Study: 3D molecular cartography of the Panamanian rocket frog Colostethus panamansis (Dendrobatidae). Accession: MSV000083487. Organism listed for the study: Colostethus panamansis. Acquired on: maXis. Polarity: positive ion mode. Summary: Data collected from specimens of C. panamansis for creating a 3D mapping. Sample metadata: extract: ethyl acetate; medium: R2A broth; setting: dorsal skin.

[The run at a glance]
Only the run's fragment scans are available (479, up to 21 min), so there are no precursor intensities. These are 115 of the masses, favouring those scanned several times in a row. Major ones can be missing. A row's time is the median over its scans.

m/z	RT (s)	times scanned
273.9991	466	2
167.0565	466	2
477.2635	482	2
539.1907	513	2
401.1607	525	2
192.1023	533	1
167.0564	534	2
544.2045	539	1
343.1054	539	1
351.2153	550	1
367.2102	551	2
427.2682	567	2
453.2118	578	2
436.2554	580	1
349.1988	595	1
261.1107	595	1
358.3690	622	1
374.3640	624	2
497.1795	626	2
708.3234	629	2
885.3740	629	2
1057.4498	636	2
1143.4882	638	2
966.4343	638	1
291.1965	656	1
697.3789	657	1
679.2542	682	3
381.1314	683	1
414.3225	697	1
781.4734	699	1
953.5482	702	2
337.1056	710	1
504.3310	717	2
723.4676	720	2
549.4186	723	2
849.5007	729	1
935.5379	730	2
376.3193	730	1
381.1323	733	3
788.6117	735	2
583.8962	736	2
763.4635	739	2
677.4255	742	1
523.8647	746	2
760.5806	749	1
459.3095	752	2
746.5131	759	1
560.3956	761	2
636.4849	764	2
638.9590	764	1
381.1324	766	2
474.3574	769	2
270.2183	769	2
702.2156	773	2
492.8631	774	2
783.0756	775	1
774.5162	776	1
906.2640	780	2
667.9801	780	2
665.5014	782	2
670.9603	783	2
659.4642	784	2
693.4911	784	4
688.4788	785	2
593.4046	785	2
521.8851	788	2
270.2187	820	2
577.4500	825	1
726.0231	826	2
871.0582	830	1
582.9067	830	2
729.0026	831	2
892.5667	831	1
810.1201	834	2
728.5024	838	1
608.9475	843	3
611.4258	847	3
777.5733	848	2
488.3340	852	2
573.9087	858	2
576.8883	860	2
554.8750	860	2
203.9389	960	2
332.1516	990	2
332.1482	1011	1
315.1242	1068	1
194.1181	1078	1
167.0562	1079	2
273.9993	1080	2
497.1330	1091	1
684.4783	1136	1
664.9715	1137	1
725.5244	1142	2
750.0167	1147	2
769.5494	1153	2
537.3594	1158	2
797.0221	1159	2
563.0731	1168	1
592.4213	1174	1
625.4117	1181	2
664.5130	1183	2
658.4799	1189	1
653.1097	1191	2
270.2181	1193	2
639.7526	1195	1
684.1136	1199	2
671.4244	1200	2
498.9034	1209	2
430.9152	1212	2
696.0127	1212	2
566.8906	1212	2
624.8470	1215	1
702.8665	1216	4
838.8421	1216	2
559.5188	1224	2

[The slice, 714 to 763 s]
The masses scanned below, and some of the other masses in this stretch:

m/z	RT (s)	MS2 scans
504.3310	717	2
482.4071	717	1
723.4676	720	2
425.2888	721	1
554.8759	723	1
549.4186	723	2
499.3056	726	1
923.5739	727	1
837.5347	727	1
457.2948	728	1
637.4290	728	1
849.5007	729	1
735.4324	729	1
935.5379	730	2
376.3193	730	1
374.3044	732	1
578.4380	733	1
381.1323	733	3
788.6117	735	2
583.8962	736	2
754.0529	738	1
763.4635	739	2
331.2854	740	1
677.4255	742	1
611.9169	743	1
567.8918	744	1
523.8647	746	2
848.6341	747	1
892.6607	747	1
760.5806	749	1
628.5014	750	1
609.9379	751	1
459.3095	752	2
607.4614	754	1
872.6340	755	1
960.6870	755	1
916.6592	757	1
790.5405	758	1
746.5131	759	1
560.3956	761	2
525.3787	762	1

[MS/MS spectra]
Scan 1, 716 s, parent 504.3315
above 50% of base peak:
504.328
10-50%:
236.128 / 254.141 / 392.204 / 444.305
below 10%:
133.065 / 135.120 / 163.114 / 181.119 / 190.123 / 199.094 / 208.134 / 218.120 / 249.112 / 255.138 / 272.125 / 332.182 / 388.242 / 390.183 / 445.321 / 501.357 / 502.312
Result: Ion formula probably C27H47NNaO6+.
Fragment ions: 504.328 C27H47NNaO6+ precursor | 444.305 C25H43NNaO4+ (loss of C2H4O2) | 392.204 C19H31NNaO6+ (loss of C8H16) | 388.242 C21H35NNaO4+ (loss of C6H12O2) | 332.182 C17H27NNaO4+ (loss of C10H20O2) | 272.125 C14H19NNaO3+ | 254.141 C13H20NO4+ | 208.134 C12H18NO2+ | 199.094 C8H16NaO4+ | 190.123 C12H16NO+ | 181.119 C9H18NaO2+ | 133.065 C9H9O+

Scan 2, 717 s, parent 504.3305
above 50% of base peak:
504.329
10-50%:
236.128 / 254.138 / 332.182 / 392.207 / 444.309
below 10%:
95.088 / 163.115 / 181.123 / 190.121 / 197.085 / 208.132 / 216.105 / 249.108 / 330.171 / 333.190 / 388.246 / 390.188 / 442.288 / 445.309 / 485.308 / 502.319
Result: Ion formula probably C27H47NNaO6+.
Fragment ions: 504.329 C27H47NNaO6+ precursor | 444.309 C25H43NNaO4+ (loss of C2H4O2) | 442.288 C25H41NNaO4+ (loss of C2H6O2) | 392.207 C19H31NNaO6+ (loss of C8H16) | 390.188 C19H29NNaO6+ (loss of C8H18) | 388.246 C21H35NNaO4+ (loss of C6H12O2) | 332.182 C17H27NNaO4+ (loss of C10H20O2) | 330.171 C17H25NNaO4+ (loss of C10H22O2) | 249.108 C12H18NaO4+ | 181.123 C11H17O2+

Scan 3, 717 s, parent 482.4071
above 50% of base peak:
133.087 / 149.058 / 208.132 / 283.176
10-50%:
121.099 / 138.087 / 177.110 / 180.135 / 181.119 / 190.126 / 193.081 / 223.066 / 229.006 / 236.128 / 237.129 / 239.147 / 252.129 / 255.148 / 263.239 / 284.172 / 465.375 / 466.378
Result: No confident match or formula.

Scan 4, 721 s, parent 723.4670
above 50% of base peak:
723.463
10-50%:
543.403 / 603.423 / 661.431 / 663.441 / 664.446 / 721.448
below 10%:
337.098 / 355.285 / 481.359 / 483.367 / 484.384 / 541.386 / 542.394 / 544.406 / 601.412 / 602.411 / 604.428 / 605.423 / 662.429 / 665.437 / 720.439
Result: Precursor loses C2H4O2 to 663.441, C6H12O6 to 543.403.

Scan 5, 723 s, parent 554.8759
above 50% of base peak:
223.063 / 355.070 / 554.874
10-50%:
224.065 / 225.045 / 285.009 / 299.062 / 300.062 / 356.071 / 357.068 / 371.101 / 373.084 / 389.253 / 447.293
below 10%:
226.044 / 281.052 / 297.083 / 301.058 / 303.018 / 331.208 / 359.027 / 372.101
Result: Likely siloxane background ion.

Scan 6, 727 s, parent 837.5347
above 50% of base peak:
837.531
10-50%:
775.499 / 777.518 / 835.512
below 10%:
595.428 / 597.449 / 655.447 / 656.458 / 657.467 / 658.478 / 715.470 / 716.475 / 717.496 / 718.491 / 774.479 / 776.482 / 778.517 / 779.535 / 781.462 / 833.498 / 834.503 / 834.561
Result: Precursor loses C2H4O2 to 777.518, C6H12O6 to 657.467.

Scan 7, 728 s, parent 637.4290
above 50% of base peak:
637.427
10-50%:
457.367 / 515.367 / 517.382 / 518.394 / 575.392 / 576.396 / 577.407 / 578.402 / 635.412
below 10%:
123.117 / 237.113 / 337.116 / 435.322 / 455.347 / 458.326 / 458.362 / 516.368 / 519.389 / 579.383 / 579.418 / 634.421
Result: Ion formula probably C34H62NaO9+.
Fragment ions: 637.427 C34H62NaO9+ precursor | 579.418 C32H60NaO7+ (loss of C2H2O2) | 577.407 C32H58NaO7+ (loss of C2H4O2) | 517.382 C30H54NaO5+ (loss of C4H8O4) | 457.367 C28H50NaO3+ (loss of C6H12O6) | 455.347 C28H48NaO3+ (loss of C6H14O6) | 237.113 C13H17O4+ | 123.117 C9H15+

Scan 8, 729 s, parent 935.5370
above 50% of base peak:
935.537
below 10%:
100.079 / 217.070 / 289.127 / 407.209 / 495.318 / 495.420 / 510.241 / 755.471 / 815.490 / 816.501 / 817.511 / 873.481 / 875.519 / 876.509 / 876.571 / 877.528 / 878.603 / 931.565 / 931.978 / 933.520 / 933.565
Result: Precursor loses C2H4O2 to 875.519, C6H12O6 to 755.471.

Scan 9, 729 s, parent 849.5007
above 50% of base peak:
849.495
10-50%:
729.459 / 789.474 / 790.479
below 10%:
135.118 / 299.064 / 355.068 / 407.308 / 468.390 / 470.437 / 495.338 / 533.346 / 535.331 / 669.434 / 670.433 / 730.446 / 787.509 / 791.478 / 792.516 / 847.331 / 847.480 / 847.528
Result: Precursor loses C2H4O2 to 789.474, C6H12O6 to 669.434. By mass alone: 135.118 C10H15+.

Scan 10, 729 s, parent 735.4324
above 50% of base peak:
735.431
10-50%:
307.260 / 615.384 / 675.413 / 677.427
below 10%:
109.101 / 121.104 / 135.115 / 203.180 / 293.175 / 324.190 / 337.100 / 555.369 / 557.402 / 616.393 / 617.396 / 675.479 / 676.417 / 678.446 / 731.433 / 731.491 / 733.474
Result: Candidate ion formulas, none certain: C40H63O12+, score 0.16. Precursor loses C2H4O2 to 675.413, C6H12O6 to 555.369.

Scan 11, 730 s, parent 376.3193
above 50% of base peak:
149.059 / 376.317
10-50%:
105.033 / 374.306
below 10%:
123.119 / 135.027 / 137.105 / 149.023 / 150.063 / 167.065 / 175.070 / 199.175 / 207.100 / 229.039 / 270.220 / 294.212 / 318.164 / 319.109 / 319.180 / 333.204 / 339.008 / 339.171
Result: Ion formula probably C24H42NO2+.
Fragment ions: 376.317 C24H42NO2+ precursor | 149.059 C9H9O2+ | 105.033 C7H5O+

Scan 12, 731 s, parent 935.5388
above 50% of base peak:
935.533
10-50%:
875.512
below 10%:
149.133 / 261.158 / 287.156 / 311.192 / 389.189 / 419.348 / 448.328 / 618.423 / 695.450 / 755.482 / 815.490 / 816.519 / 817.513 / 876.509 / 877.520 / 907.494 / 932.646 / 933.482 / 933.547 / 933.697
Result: Precursor loses C2H4O2 to 875.512, C6H12O6 to 755.482.

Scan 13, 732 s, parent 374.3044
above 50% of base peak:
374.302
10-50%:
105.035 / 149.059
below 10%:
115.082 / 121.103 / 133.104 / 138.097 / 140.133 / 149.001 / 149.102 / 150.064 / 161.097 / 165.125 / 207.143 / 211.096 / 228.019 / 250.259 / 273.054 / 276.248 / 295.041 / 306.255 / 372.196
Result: Candidate ion formulas, none certain: C24H40NO2+, score 0.31.

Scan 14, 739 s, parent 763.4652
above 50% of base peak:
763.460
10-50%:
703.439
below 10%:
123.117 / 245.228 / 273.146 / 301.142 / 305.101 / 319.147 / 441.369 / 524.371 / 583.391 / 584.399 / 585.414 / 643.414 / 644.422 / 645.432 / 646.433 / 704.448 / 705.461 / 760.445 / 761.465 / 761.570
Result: Precursor loses C2H4O2 to 703.439. By mass alone: 123.117 C9H15+.

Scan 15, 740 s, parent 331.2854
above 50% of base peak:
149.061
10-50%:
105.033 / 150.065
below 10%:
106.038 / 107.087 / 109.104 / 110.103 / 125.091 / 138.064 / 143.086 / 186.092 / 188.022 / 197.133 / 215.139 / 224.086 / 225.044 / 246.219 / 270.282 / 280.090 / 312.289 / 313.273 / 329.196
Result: Candidate ion formulas, none certain: C19H39O4+, score 0.74. The first would be C19H38O4 as [M+H]+. Under C19H39O4+: assigned product ions: 313.273 C19H37O3+, 107.087 C8H11+.

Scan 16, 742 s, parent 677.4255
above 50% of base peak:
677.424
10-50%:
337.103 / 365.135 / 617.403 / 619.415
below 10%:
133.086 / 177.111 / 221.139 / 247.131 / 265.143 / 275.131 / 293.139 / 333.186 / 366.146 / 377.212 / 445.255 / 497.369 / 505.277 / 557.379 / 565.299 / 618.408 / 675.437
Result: Candidate ion formulas, none certain: C38H61O10+, score 0.22. Precursor loses C2H4O2 to 617.403.

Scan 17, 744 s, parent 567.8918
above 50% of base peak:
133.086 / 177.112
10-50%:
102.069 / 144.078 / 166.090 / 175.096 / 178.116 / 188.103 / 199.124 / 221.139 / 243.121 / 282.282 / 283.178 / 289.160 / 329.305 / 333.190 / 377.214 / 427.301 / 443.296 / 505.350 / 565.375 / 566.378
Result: Not annotated.

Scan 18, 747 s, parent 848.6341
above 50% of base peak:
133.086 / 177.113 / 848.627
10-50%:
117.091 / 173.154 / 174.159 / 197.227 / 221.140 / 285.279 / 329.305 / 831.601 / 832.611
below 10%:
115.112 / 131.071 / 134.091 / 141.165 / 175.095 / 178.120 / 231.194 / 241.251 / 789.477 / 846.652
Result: Precursor loses NH3 to 831.601. By mass alone: 141.165 C10H21+.

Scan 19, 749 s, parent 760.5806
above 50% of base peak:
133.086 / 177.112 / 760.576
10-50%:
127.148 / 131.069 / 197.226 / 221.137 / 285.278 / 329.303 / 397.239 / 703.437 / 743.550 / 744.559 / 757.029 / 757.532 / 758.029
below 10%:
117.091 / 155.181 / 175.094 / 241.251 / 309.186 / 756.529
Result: Tentatively CCCCCCCCCCCCCCOCCOCCOCCOCCOCCOCCOCCOCCOCCOCCOCCOCCO or a related isomer (C38H78O13, [M+NH4]+).
Structure candidates for C38H78O13 [M+NH4]+, most likely first: CCCCCCCCCCCCCCOCCOCCOCCOCCOCCOCCOCCOCCOCCOCCOCCOCCO, p=0.38 | other, p=0.62
Fragment ions: 760.576 C38H82NO13+ precursor | 743.550 C38H79O13+ (loss of NH3) | 329.303 C20H41O3+ | 309.186 C21H25O2+ | 285.278 C18H37O2+ | 241.251 C16H33O+ | 221.137 C10H21O5+ | 197.226 C14H29+ | 177.112 C8H17O4+ | 155.181 C11H23+ | 133.086 C6H13O3+ | 131.069 C6H11O3+ | 127.148 C9H19+ | 117.091 C6H13O2+

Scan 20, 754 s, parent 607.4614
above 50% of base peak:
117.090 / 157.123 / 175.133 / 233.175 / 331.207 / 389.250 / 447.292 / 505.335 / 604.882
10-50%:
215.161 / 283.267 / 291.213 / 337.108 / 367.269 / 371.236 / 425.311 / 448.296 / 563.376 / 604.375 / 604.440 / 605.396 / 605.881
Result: Likely siloxane background ion. A better scan would help confirm this.

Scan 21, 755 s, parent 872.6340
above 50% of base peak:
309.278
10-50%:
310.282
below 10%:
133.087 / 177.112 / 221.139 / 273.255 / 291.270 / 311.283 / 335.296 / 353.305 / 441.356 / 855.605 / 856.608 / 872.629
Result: Likely formula C44H86O15 ([M+NH4]+, ion C44H90NO15+).
Structure candidates for C44H86O15 [M+NH4]+, most likely first: CCCCCCCCC=CCCCCCCCC(=O)OCCOCCOCCOCCOCCOCCOCCOCCOCCOCCOCCOCCOCCO (in silico), p=0.20 | other, p=0.80
Fragment ions: 872.629 C44H90NO15+ precursor | 309.278 C20H37O2+ | 177.112 C8H17O4+ | 133.087 C6H13O3+

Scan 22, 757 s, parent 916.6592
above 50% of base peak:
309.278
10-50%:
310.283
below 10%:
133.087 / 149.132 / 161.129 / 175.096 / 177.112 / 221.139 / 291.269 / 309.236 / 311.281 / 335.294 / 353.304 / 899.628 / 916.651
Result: Tentatively CCCCCCCCC=CCCCCCCCC(=O)OCCOCCOCCOCCOCCOCCOCCOCCOCCOCCOCCOCCOCCOCCO or a related isomer (C46H90O16, [M+NH4]+).
Fragment ions: 916.651 C46H94NO16+ precursor | 353.304 C22H41O3+ | 309.278 C20H37O2+ | 177.112 C8H17O4+ | 133.087 C6H13O3+

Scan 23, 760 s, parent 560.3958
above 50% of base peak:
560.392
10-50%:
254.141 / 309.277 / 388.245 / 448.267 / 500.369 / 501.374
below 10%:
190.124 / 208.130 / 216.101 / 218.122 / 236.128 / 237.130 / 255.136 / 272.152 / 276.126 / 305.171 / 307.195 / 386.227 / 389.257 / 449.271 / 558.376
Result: Likely formula C31H55NO6 ([M+Na]+, ion C31H55NNaO6+).
Fragment ions: 560.392 C31H55NNaO6+ precursor | 500.369 C29H51NNaO4+ (loss of C2H4O2) | 448.267 C23H39NNaO6+ (loss of C8H16) | 388.245 C21H35NNaO4+ (loss of C10H20O2) | 386.227 C21H33NNaO4+ (loss of C10H22O2) | 305.171 C16H26NaO4+ | 276.126 C15H18NO4+ | 272.152 C13H22NO5+ | 254.141 C13H20NO4+ | 208.130 C10H19NNaO2+ | 190.124 C12H16NO+

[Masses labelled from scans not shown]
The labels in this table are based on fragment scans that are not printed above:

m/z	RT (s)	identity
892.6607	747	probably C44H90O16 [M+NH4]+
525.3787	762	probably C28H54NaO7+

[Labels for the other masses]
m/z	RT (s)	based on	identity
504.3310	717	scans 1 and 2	tentatively C27H47NNaO6+
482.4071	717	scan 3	unlabelled
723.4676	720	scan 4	unlabelled
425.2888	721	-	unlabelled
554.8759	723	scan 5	probably a siloxane background ion
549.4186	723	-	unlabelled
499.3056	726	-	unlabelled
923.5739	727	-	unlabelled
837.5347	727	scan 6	unlabelled
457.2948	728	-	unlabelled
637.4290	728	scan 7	tentatively C34H62NaO9+
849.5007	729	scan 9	unlabelled
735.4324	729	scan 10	unlabelled
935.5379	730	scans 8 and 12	unlabelled
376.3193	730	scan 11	tentatively C24H42NO2+
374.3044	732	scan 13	unlabelled
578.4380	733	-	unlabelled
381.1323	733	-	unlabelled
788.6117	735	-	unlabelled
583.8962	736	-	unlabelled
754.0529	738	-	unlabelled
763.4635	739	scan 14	unlabelled
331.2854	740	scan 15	unlabelled
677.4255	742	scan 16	unlabelled
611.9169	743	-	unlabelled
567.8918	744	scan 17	unlabelled
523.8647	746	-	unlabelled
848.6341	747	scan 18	unlabelled
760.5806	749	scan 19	tentatively CCCCCCCCCCCCCCOCCOCCOCCOCCOCCOCCOCCOCCOCCOCCOCCOCCO or an isomer, C38H78O13 [M+NH4]+, usually a lab contaminant
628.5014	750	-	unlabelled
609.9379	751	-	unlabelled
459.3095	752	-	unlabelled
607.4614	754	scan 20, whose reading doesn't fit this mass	unlabelled
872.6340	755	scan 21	probably C44H86O15 [M+NH4]+
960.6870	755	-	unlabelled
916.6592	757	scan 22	tentatively CCCCCCCCC=CCCCCCCCC(=O)OCCOCCOCCOCCOCCOCCOCCOCCOCCOCCOCCOCCOCCOCCO or an isomer, C46H90O16 [M+NH4]+, usually a lab contaminant
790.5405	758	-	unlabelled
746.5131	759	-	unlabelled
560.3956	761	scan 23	probably C31H55NO6 [M+Na]+